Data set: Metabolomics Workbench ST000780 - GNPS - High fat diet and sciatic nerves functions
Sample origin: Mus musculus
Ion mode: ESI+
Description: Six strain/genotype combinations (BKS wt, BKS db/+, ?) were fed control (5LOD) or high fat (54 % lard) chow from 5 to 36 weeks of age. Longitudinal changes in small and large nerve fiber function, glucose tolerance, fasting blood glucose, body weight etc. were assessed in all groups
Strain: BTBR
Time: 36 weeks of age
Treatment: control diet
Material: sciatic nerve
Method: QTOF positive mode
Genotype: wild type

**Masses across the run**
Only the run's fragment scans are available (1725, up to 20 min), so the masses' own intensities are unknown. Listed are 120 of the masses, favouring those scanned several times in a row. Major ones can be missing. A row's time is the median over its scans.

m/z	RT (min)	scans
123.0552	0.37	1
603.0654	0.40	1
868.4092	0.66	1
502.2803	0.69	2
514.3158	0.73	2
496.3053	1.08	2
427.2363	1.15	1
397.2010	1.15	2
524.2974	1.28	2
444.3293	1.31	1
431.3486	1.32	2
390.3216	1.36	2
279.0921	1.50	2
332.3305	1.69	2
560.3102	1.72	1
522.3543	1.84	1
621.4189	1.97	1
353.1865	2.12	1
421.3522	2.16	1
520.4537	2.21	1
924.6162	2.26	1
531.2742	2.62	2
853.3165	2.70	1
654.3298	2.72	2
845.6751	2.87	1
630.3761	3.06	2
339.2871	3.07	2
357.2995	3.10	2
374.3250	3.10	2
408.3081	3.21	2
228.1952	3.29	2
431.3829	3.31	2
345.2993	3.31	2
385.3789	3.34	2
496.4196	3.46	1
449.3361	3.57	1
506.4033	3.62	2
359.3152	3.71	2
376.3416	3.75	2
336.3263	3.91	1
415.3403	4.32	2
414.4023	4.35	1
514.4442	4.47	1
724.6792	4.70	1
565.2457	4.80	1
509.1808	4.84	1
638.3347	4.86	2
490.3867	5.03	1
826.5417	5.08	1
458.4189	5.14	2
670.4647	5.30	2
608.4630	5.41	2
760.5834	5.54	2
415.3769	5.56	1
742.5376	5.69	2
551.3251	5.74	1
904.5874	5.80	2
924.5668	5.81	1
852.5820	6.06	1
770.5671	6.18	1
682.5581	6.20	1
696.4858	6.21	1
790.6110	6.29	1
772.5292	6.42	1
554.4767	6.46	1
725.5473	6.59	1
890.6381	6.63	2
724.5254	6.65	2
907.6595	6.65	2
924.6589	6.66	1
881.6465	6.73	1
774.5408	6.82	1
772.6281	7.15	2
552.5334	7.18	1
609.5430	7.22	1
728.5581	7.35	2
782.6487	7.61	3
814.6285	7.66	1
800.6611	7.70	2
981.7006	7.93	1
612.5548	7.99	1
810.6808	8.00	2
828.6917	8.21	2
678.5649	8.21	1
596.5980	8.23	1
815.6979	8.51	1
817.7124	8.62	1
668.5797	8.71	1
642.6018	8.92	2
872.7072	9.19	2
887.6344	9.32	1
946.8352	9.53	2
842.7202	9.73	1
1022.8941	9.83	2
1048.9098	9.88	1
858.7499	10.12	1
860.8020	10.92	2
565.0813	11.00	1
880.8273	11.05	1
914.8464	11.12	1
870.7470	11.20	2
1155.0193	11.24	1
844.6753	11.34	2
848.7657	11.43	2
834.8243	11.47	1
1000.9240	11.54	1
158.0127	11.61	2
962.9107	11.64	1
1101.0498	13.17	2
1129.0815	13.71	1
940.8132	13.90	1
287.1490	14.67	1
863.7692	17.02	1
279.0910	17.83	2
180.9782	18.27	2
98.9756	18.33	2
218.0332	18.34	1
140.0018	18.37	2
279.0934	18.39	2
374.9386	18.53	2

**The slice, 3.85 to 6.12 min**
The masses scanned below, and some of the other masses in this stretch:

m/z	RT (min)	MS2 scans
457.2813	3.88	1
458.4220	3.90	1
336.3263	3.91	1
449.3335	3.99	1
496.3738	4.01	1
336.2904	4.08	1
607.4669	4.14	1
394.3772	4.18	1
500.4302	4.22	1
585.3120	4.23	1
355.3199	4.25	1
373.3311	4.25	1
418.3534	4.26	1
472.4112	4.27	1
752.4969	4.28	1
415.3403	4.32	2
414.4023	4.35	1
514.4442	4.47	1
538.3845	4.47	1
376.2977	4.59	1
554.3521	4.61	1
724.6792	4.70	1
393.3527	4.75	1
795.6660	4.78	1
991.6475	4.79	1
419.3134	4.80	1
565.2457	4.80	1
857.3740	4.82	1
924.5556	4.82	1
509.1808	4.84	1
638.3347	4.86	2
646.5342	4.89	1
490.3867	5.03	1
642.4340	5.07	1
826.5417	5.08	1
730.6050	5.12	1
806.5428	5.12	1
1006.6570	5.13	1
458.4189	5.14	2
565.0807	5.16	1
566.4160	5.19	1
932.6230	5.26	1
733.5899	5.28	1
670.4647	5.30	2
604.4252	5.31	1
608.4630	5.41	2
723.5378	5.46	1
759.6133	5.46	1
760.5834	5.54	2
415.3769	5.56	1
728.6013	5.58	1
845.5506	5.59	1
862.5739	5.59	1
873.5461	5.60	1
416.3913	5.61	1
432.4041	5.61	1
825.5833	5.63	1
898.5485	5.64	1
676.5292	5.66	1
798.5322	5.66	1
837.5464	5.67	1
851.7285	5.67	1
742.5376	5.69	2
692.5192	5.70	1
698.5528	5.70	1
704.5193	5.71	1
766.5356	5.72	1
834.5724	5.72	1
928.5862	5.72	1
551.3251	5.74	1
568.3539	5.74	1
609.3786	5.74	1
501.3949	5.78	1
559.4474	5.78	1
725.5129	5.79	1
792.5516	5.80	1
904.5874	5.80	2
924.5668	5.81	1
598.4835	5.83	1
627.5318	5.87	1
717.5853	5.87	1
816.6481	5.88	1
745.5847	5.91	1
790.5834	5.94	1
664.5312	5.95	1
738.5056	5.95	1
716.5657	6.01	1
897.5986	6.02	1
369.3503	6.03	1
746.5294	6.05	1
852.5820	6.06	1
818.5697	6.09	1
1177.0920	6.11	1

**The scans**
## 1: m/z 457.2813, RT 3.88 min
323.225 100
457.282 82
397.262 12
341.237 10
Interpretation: Precursor loses C2H4O2 to 397.262. Ranked ion formulas (unconfirmed): C21H47O6P2+ 0.16.

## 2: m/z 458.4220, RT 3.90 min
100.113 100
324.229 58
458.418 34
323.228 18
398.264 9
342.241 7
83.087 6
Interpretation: Low-mass fragments fit 100.113 C6H14N+, 83.087 C6H11+.

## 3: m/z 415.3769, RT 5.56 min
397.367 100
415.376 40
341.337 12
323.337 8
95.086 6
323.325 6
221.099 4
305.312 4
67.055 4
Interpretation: A weak lead: MG 22:0, C25H50O4, [M+H]+.
Assigned peaks: m/z 415.376 C25H51O4+ (precursor); m/z 397.367 C25H49O3+ (loss of H2O); m/z 95.086 C7H11+; m/z 67.055 C5H7+

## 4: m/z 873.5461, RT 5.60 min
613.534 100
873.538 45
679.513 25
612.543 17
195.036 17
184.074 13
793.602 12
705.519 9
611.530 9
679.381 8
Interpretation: Probably PI 37:4, C46H81O13P, as [M+H]+. This scan alone may not settle the call.
Assigned peaks: m/z 679.513 C40H71O8+; m/z 679.381 C33H60O12P+

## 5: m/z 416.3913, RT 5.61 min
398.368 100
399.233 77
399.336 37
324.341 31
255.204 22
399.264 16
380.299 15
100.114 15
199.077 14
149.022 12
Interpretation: No confident match or formula.

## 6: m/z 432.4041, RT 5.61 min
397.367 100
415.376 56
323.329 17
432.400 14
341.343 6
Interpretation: Appears at about the same time as scan 3, and the two masses fit one molecule, C25H50O4, as [M+H]+ there and [M+NH4]+ here. A weak lead: MG 22:0, C25H50O4, [M+NH4]+.
Assigned peaks: m/z 432.400 C25H54NO4+ (precursor); m/z 415.376 C25H51O4+ (loss of NH3); m/z 397.367 C25H49O3+ (loss of H2O + NH3); m/z 341.343 C22H45O2+ (loss of C3H9NO2); m/z 323.329 C22H43O+

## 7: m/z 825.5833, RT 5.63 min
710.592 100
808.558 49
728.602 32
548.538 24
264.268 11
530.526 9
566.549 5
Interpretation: Composition C42H85N2O11S+; not identified further. Likely class: Sphingolipids.
Assigned peaks: m/z 808.558 C42H82NO11S+ (loss of NH3); m/z 728.602 C42H82NO8+ (loss of H3NO3S); m/z 566.549 C36H72NO3+; m/z 548.538 C36H70NO2+; m/z 530.526 C36H68NO+; m/z 264.268 C18H34N+

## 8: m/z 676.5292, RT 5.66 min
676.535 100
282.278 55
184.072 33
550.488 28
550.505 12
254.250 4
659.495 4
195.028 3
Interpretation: Level 3: PC O-29:1 | C37H74NO7P | [M+H]+.
Assigned peaks: m/z 676.535 C37H75NO7P+ (precursor); m/z 659.495 C37H72O7P+ (loss of NH3); m/z 282.278 C18H36NO+; m/z 254.250 C16H32NO+; m/z 184.072 C5H15NO4P+

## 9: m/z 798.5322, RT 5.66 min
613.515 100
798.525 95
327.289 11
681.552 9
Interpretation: Composition C43H77NO10P+; not identified further. Likely class: Glycerophospholipids.
Assigned peaks: m/z 798.525 C43H77NO10P+ (precursor); m/z 327.289 C20H39O3+

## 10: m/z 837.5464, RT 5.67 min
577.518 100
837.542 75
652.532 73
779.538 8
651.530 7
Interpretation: C43H82O13P+; most likely C43H81O13P as [M+H]+. No structure assigned. Likely class: Glycerophospholipids.
Assigned peaks: m/z 837.542 C43H82O13P+ (precursor); m/z 779.538 C41H80O11P+ (loss of C2H2O2); m/z 651.530 C36H76O7P+; m/z 577.518 C37H69O4+

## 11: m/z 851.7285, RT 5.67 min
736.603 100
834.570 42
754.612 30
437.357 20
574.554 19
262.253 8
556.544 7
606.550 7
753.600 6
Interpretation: Best ion formula, uncertain: C50H100NaO8+. This ion alone may not settle the call. Much of the strong signal is not assigned to this ion.

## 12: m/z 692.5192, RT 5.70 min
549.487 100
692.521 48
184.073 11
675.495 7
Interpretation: A weak lead: PC 29:0, C37H74NO8P, [M+H]+.
Assigned peaks: m/z 692.521 C37H75NO8P+ (precursor); m/z 675.495 C37H72O8P+ (loss of NH3); m/z 549.487 C35H65O4+; m/z 184.073 C5H15NO4P+

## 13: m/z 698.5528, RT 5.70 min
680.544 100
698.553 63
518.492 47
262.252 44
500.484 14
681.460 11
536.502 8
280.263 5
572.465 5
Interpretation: Composition C40H76NO8+; not identified further. Likely class: Sphingolipids.
Assigned peaks: m/z 698.553 C40H76NO8+ (precursor); m/z 680.544 C40H74NO7+ (loss of H2O); m/z 536.502 C34H66NO3+; m/z 518.492 C34H64NO2+; m/z 500.484 C34H62NO+; m/z 280.263 C18H34NO+; m/z 262.252 C18H32N+

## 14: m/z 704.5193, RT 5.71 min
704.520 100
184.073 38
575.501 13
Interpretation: Lipid: PC 30:1 (C38H74NO8P, [M+H]+).
Assigned peaks: m/z 704.520 C38H75NO8P+ (precursor); m/z 575.501 C37H67O4+; m/z 184.073 C5H15NO4P+

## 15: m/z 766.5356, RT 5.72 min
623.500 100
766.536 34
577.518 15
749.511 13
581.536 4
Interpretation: Best ion formula, uncertain: C43H77NO8P+.
Assigned peaks: m/z 766.536 C43H77NO8P+ (precursor); m/z 749.511 C43H74O8P+ (loss of NH3); m/z 577.518 C37H69O4+

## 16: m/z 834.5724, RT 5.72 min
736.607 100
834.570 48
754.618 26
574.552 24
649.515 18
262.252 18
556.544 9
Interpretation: Best ion formula, uncertain: C44H84NO11S+.
Assigned peaks: m/z 834.570 C44H84NO11S+ (precursor); m/z 754.618 C44H84NO8+ (loss of SO3); m/z 736.607 C44H82NO7+ (loss of H2O4S); m/z 649.515 C43H69O4+; m/z 556.544 C38H70NO+; m/z 262.252 C18H32N+

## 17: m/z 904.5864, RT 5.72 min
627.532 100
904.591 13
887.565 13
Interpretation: C47H87NO13P+; most likely C47H83O13P as [M+NH4]+. No structure assigned. Likely class: Glycerophospholipids.
Assigned peaks: m/z 904.591 C47H87NO13P+ (precursor); m/z 887.565 C47H84O13P+ (loss of NH3); m/z 627.532 C41H71O4+

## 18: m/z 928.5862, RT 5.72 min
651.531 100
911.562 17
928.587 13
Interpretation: A weak lead: PI 40:6, C49H83O13P, [M+NH4]+.
Assigned peaks: m/z 928.587 C49H87NO13P+ (precursor); m/z 911.562 C49H84O13P+ (loss of NH3)

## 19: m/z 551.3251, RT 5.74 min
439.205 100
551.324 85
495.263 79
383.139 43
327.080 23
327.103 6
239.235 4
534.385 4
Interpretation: [M+H]+ of C34H47O4P; best candidate, uncertain: bis(2,4-ditert-butylphenyl) phenyl phosphate, CC(C)(C)c1ccc(OP(=O)(Oc2ccccc2)Oc2ccc(C(C)(C)C)cc2C(C)(C)C)c(C(C)(C)C)c1. Likely class: Organic phosphoric acids and derivatives.
Structure candidates for C34H47O4P [M+H]+, most likely first: bis(2,4-ditert-butylphenyl) phenyl phosphate, CC(C)(C)c1ccc(OP(=O)(Oc2ccccc2)Oc2ccc(C(C)(C)C)cc2C(C)(C)C)c(C(C)(C)C)c1 (0.54); none of these (0.46)
Assigned peaks: m/z 551.324 C34H48O4P+ (precursor); m/z 495.263 C30H40O4P+ (loss of C4H8); m/z 439.205 C26H32O4P+; m/z 383.139 C22H24O4P+; m/z 327.080 C18H16O4P+; m/z 239.235 C16H31O+

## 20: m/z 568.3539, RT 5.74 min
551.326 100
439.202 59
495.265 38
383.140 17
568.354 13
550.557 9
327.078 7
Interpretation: Comes out with scan 19, and together they fit one molecule, C34H47O4P, as [M+H]+ there and [M+NH4]+ here. That would make the ion C34H51NO4P+.
Structure candidates for C34H47O4P [M+NH4]+, most likely first: bis(2,4-ditert-butylphenyl) phenyl phosphate, CC(C)(C)c1ccc(OP(=O)(Oc2ccccc2)Oc2ccc(C(C)(C)C)cc2C(C)(C)C)c(C(C)(C)C)c1 (0.22); CC(C)(C)c1ccc(OP(=O)(Oc2ccc(C(C)(C)C)cc2)Oc2ccc(C(C)(C)C)cc2C(C)(C)C)cc1 (in silico) (0.12); none of these (0.66)
Assigned peaks: m/z 568.354 C34H51NO4P+ (precursor); m/z 551.326 C34H48O4P+ (loss of NH3); m/z 495.265 C30H40O4P+ (loss of C4H11N); m/z 439.202 C26H32O4P+; m/z 383.140 C22H24O4P+; m/z 327.078 C18H16O4P+

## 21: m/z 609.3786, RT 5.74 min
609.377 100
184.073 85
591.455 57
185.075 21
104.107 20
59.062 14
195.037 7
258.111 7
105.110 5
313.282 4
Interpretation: Best ion formula, uncertain: C36H54N2O4P+. This ion alone may not settle the call.
Assigned peaks: m/z 609.377 C36H54N2O4P+ (precursor); m/z 184.073 C5H15NO4P+; m/z 104.107 C5H14NO+

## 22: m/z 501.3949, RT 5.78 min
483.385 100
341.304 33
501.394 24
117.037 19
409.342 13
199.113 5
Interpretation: Precursor loses H2O to 483.385. Ranked ion formulas (unconfirmed): C29H57O4S+ 0.58. The first would be C29H56O4S as [M+H]+. Assuming C29H57O4S+: assigned product ions: 483.385 C29H55O3S+, 341.304 C21H41O3+, 117.037 C5H9OS+.

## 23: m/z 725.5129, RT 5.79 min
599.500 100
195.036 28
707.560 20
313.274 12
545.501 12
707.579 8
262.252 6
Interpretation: Best ion formula, uncertain: C41H74O8P+.
Structure candidates for C41H73O8P [M+H]+, most likely first: CCCCCC=CCC=CCC=CCC=CCCCC(=O)OC(COC(=O)CCCCCCCCCCCCCCC)COP(=O)(O)OCC (0.46); CCCCCC=CCC=CCCCCCCCC(=O)OCC(COP(=O)(O)OCC)OC(=O)CCCCCCCC=CCC=CCCCCC (0.11); none of these (0.43)
Assigned peaks: m/z 545.501 C33H70O3P+; m/z 313.274 C19H37O3+

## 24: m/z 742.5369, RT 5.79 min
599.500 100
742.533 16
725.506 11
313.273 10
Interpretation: [M+NH4]+ of C41H73O8P; a weak lead is CCCCCC=CCC=CCC=CCC=CCCCC(=O)OC(COC(=O)CCCCCCCCCCCCCCC)COP(=O)(O)OCC or something close to it. Likely class: Glycerophospholipids.
Assigned peaks: m/z 742.533 C41H77NO8P+ (precursor); m/z 725.506 C41H74O8P+ (loss of NH3); m/z 313.273 C19H37O3+

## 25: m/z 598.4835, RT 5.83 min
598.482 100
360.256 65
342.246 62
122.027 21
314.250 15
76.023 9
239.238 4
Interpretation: Best ion formula, uncertain: C35H68NO4S+. Likely class: Carboxylic acids and derivatives.
Structure candidates for C35H67NO4S [M+H]+, most likely first: 2-[di(hexadecanoyl)amino]-3-sulfanylpropanoic acid, CCCCCCCCCCCCCCCC(=O)N(C(=O)CCCCCCCCCCCCCCC)C(CS)C(=O)O (0.24); 2-(hexadecanoylamino)-3-hexadecanoylsulfanylpropanoic acid, CCCCCCCCCCCCCCCC(=O)NC(CSC(=O)CCCCCCCCCCCCCCC)C(=O)O (0.13); none of these (0.63)
Assigned peaks: m/z 598.482 C35H68NO4S+ (precursor); m/z 360.256 C19H38NO3S+; m/z 342.246 C19H36NO2S+; m/z 239.238 C16H31O+; m/z 122.027 C3H8NO2S+

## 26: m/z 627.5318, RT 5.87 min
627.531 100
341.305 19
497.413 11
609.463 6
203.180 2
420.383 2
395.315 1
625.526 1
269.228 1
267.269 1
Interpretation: Best ion formula, uncertain: C41H71O4+.
Assigned peaks: m/z 395.315 C24H43O4+; m/z 341.305 C21H41O3+; m/z 269.228 C20H29+; m/z 267.269 C18H35O+; m/z 203.180 C15H23+

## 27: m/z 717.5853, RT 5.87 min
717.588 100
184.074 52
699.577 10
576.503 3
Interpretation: Lipid: SM 35:1;O2 (C40H81N2O6P, [M+H]+).
Assigned peaks: m/z 717.588 C40H82N2O6P+ (precursor); m/z 699.577 C40H80N2O5P+ (loss of H2O); m/z 184.074 C5H15NO4P+

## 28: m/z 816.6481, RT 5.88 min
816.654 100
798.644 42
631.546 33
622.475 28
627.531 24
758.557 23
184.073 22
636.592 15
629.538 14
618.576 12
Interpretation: phosphatidylcholine; PC 38:1; C46H90NO8P; [M+H]+.
Assigned peaks: m/z 816.654 C46H91NO8P+ (precursor); m/z 798.644 C46H89NO7P+ (loss of H2O); m/z 636.592 C40H78NO4+; m/z 622.475 C33H69NO7P+; m/z 184.073 C5H15NO4P+

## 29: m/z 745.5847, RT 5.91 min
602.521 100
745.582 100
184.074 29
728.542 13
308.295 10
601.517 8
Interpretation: Best ion formula, uncertain: C41H82N2O7P+.

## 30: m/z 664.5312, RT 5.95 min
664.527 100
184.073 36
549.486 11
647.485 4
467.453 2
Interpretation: C36H75NO7P+; most likely C36H74NO7P as [M+H]+. No structure assigned. Likely class: Glycerophospholipids.
Assigned peaks: m/z 664.527 C36H75NO7P+ (precursor); m/z 549.486 C35H65O4+; m/z 184.073 C5H15NO4P+

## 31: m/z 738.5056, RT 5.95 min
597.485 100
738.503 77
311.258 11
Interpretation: [M+H]+ of PE 36:5, C41H72NO8P (rule-based lipid annotation).
Assigned peaks: m/z 738.503 C41H73NO8P+ (precursor); m/z 311.258 C19H35O3+

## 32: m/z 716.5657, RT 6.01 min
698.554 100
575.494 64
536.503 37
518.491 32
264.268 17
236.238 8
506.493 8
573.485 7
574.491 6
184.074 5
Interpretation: Lipid HexCer 34:1;O3 (C40H77NO9, [M+H]+); chains and positions are not fixed.
Assigned peaks: m/z 698.554 C40H76NO8+ (loss of H2O); m/z 573.485 C37H65O4+; m/z 536.503 C34H66NO3+; m/z 518.491 C34H64NO2+; m/z 506.493 C33H64NO2+; m/z 264.268 C18H34N+; m/z 236.238 C16H30N+

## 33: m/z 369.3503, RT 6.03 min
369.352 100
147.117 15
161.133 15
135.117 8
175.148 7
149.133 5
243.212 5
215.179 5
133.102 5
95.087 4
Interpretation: Composition C27H45+; not identified further. Likely class: Steroids and steroid derivatives.
Assigned peaks: m/z 369.352 C27H45+ (precursor); m/z 243.212 C18H27+; m/z 215.179 C16H23+; m/z 175.148 C13H19+; m/z 161.133 C12H17+; m/z 149.133 C11H17+; m/z 147.117 C11H15+; m/z 135.117 C10H15+; m/z 133.102 C10H13+; m/z 95.087 C7H11+

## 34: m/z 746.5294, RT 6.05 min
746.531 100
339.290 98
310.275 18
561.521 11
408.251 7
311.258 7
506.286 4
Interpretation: A weak lead: PS O-34:2, C40H76NO9P, [M+H]+.
Assigned peaks: m/z 746.531 C40H77NO9P+ (precursor); m/z 561.521 C37H69O3+; m/z 506.286 C24H45NO8P+; m/z 339.290 C21H39O3+; m/z 311.258 C19H35O3+; m/z 310.275 C19H36NO2+

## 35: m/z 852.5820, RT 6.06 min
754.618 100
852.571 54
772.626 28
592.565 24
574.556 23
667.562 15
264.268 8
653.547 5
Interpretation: C44H86NO12S+; most likely C44H85NO12S as [M+H]+. No structure assigned. Likely class: Sphingolipids.
Assigned peaks: m/z 772.626 C44H86NO9+ (loss of SO3); m/z 754.618 C44H84NO8+ (loss of H2O4S); m/z 653.547 C43H73O4+; m/z 592.565 C38H74NO3+; m/z 574.556 C38H72NO2+; m/z 264.268 C18H34N+

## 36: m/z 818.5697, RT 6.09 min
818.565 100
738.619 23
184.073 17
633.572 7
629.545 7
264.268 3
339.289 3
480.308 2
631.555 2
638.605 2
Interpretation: Level 4: C47H81NO8P+.
Assigned peaks: m/z 818.565 C47H81NO8P+ (precursor); m/z 339.289 C21H39O3+; m/z 264.268 C18H34N+; m/z 184.073 C5H15NO4P+

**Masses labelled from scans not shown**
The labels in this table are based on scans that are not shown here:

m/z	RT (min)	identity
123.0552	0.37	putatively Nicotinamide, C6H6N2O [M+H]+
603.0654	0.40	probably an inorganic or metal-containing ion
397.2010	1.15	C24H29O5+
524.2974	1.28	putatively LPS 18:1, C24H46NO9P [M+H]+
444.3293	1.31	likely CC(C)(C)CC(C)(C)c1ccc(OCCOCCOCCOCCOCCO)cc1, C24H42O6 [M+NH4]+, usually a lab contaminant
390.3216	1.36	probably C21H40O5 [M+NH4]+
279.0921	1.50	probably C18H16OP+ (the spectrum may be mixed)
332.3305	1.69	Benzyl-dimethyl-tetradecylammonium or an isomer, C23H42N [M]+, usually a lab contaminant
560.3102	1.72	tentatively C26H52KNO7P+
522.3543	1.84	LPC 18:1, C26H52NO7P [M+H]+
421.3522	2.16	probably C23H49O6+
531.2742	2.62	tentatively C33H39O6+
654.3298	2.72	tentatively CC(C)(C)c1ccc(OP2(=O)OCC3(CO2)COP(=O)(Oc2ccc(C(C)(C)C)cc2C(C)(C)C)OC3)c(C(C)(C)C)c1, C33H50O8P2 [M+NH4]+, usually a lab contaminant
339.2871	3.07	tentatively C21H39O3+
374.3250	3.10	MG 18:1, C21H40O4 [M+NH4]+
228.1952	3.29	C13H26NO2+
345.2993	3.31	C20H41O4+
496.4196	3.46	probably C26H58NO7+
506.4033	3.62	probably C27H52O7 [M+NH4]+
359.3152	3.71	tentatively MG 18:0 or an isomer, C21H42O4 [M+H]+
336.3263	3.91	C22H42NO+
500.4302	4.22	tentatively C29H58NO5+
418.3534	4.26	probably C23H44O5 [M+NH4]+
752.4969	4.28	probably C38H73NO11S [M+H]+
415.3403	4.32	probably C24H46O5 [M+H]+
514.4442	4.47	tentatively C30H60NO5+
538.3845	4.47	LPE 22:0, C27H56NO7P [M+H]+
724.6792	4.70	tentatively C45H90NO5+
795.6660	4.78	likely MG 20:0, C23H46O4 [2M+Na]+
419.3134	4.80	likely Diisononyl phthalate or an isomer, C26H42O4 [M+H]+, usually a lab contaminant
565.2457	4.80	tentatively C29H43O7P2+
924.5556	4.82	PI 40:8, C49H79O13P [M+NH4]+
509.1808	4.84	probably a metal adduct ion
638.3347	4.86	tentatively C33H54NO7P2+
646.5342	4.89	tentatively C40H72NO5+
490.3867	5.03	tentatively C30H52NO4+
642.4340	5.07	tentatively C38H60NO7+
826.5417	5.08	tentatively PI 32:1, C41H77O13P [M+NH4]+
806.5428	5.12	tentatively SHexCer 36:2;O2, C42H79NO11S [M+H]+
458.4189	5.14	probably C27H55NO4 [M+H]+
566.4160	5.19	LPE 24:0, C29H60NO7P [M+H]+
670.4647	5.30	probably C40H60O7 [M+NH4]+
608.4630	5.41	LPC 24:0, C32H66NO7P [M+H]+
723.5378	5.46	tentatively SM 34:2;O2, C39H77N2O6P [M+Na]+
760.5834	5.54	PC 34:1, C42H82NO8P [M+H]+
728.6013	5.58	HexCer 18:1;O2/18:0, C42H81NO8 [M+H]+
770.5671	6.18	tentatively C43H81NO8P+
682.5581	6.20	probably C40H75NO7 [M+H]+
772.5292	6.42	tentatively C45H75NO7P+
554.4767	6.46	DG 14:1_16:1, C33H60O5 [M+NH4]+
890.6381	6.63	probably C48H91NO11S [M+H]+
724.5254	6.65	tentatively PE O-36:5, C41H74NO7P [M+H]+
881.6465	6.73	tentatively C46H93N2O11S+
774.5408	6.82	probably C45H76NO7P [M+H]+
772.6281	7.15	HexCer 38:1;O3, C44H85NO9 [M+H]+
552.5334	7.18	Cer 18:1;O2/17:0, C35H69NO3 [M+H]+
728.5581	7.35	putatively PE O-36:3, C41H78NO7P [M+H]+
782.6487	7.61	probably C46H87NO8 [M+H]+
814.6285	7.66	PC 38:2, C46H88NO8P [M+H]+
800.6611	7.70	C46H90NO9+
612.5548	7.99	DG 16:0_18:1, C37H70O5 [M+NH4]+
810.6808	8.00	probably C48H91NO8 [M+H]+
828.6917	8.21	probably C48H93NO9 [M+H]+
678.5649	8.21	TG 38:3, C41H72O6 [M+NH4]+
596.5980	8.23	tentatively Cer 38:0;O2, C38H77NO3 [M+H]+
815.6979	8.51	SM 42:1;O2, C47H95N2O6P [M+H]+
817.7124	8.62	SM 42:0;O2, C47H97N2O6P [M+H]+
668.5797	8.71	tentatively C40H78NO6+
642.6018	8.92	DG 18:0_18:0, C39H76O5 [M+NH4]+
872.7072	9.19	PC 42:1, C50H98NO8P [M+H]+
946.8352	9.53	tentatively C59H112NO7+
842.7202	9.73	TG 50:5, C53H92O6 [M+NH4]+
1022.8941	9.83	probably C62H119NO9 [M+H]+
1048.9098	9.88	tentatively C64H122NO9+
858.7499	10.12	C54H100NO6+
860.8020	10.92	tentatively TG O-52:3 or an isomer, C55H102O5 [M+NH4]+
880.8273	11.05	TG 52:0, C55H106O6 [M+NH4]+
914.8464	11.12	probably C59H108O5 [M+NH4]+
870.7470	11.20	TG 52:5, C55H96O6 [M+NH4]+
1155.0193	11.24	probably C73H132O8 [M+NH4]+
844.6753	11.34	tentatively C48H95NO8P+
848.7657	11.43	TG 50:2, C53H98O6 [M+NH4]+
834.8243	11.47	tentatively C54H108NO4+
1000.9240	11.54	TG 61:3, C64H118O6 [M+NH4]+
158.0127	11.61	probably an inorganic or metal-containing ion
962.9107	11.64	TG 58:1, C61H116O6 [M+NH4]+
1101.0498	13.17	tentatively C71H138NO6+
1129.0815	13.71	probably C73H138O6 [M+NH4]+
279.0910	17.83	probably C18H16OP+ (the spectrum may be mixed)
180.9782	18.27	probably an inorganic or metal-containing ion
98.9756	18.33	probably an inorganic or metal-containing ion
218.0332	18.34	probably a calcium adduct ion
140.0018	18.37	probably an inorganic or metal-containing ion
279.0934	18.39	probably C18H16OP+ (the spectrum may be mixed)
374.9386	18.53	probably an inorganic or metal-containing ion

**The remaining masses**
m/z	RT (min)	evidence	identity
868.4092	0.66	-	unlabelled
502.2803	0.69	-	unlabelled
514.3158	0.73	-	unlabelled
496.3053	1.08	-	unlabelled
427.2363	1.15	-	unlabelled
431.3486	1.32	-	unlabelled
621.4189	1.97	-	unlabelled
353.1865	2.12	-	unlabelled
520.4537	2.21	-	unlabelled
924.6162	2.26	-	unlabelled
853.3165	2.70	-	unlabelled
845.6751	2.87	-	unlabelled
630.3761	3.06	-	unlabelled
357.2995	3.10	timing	probably [M+H]+ of the molecule that gives 374.3250 (MG 18:1)
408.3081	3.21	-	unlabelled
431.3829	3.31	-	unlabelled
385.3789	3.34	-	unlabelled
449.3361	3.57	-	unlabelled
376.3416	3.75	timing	probably [M+NH4]+ of the molecule that gives 359.3152 (tentatively MG 18:0 or an isomer)
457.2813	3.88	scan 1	unlabelled
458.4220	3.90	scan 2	unlabelled
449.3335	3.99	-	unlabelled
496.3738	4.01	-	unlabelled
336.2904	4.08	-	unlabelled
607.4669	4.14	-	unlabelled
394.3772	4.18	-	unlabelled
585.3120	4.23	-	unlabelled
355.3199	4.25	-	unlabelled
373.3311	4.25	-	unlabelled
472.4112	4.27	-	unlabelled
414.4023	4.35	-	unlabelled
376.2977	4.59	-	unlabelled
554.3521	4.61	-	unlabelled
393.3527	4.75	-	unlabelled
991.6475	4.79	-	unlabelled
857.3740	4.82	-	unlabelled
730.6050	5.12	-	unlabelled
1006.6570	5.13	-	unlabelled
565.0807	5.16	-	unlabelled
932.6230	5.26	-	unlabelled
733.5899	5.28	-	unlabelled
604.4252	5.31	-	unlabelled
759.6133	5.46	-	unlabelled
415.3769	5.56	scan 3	tentatively MG 22:0, C25H50O4 [M+H]+
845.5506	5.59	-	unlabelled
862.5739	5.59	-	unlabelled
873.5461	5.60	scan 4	likely PI 37:4, C46H81O13P [M+H]+
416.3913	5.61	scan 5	unlabelled
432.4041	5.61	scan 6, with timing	probably [M+NH4]+ of the molecule that gives 415.3769 (tentatively MG 22:0)
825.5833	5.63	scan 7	C42H85N2O11S+
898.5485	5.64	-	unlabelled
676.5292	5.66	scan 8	PC O-29:1, C37H74NO7P [M+H]+
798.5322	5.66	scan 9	C43H77NO10P+
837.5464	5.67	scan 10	probably C43H81O13P [M+H]+
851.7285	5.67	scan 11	tentatively C50H100NaO8+ (the spectrum may be mixed)
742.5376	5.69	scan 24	tentatively CCCCCC=CCC=CCC=CCC=CCCCC(=O)OC(COC(=O)CCCCCCCCCCCCCCC)COP(=O)(O)OCC or an isomer, C41H73O8P [M+NH4]+
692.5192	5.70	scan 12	tentatively PC 29:0, C37H74NO8P [M+H]+
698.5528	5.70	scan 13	C40H76NO8+
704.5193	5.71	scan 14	PC 30:1, C38H74NO8P [M+H]+
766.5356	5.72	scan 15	tentatively C43H77NO8P+
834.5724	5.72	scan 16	tentatively C44H84NO11S+
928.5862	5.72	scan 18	tentatively PI 40:6, C49H83O13P [M+NH4]+
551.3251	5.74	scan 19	tentatively bis(2,4-ditert-butylphenyl) phenyl phosphate, C34H47O4P [M+H]+, usually a lab contaminant
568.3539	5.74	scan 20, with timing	probably [M+NH4]+ of the molecule that gives 551.3251 (tentatively bis(2,4-ditert-butylphenyl) phenyl phosphate), usually a lab contaminant
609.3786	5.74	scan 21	tentatively C36H54N2O4P+
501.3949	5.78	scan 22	unlabelled
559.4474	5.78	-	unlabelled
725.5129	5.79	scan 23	tentatively C41H74O8P+
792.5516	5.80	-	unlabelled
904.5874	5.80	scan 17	probably C47H83O13P [M+NH4]+
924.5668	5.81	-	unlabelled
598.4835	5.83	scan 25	tentatively C35H68NO4S+
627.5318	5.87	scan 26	tentatively C41H71O4+
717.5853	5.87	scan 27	SM 35:1;O2, C40H81N2O6P [M+H]+
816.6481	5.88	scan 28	PC 38:1, C46H90NO8P [M+H]+
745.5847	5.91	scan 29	tentatively C41H82N2O7P+
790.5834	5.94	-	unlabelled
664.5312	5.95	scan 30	probably C36H74NO7P [M+H]+
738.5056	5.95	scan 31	PE 36:5, C41H72NO8P [M+H]+
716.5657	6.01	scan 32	HexCer 34:1;O3, C40H77NO9 [M+H]+
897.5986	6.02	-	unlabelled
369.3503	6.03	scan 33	C27H45+
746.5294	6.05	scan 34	tentatively PS O-34:2, C40H76NO9P [M+H]+
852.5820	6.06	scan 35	probably C44H85NO12S [M+H]+
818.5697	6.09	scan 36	C47H81NO8P+
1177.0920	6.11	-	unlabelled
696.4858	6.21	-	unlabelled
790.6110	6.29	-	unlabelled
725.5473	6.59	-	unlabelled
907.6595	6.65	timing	probably [M+NH4]+ of the molecule that gives 890.6381 (C48H91NO11S)
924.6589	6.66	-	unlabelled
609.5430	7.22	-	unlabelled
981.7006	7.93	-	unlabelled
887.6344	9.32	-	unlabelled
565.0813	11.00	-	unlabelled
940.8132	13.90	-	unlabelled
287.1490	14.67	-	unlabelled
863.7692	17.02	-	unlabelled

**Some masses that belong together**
- At 3.10 min, 2 masses probably come from one molecule, MG 18:1 (C21H40O4): 374.3250 [M+NH4]+ and 357.2995 [M+H]+.
- At 3.71 min, 2 masses probably come from one molecule, tentatively MG 18:0 or an isomer (C21H42O4): 359.3152 [M+H]+ and 376.3416 [M+NH4]+.
- At 5.56 min, 2 masses probably come from one molecule, tentatively MG 22:0 (C25H50O4): 415.3769 [M+H]+ and 432.4041 [M+NH4]+.
- At 5.74 min, 2 masses probably come from one molecule, tentatively bis(2,4-ditert-butylphenyl) phenyl phosphate (C34H47O4P), usually a lab contaminant: 551.3251 [M+H]+ and 568.3539 [M+NH4]+.
- At 6.63 min, 2 masses probably come from one molecule, C48H91NO11S: 890.6381 [M+H]+ and 907.6595 [M+NH4]+.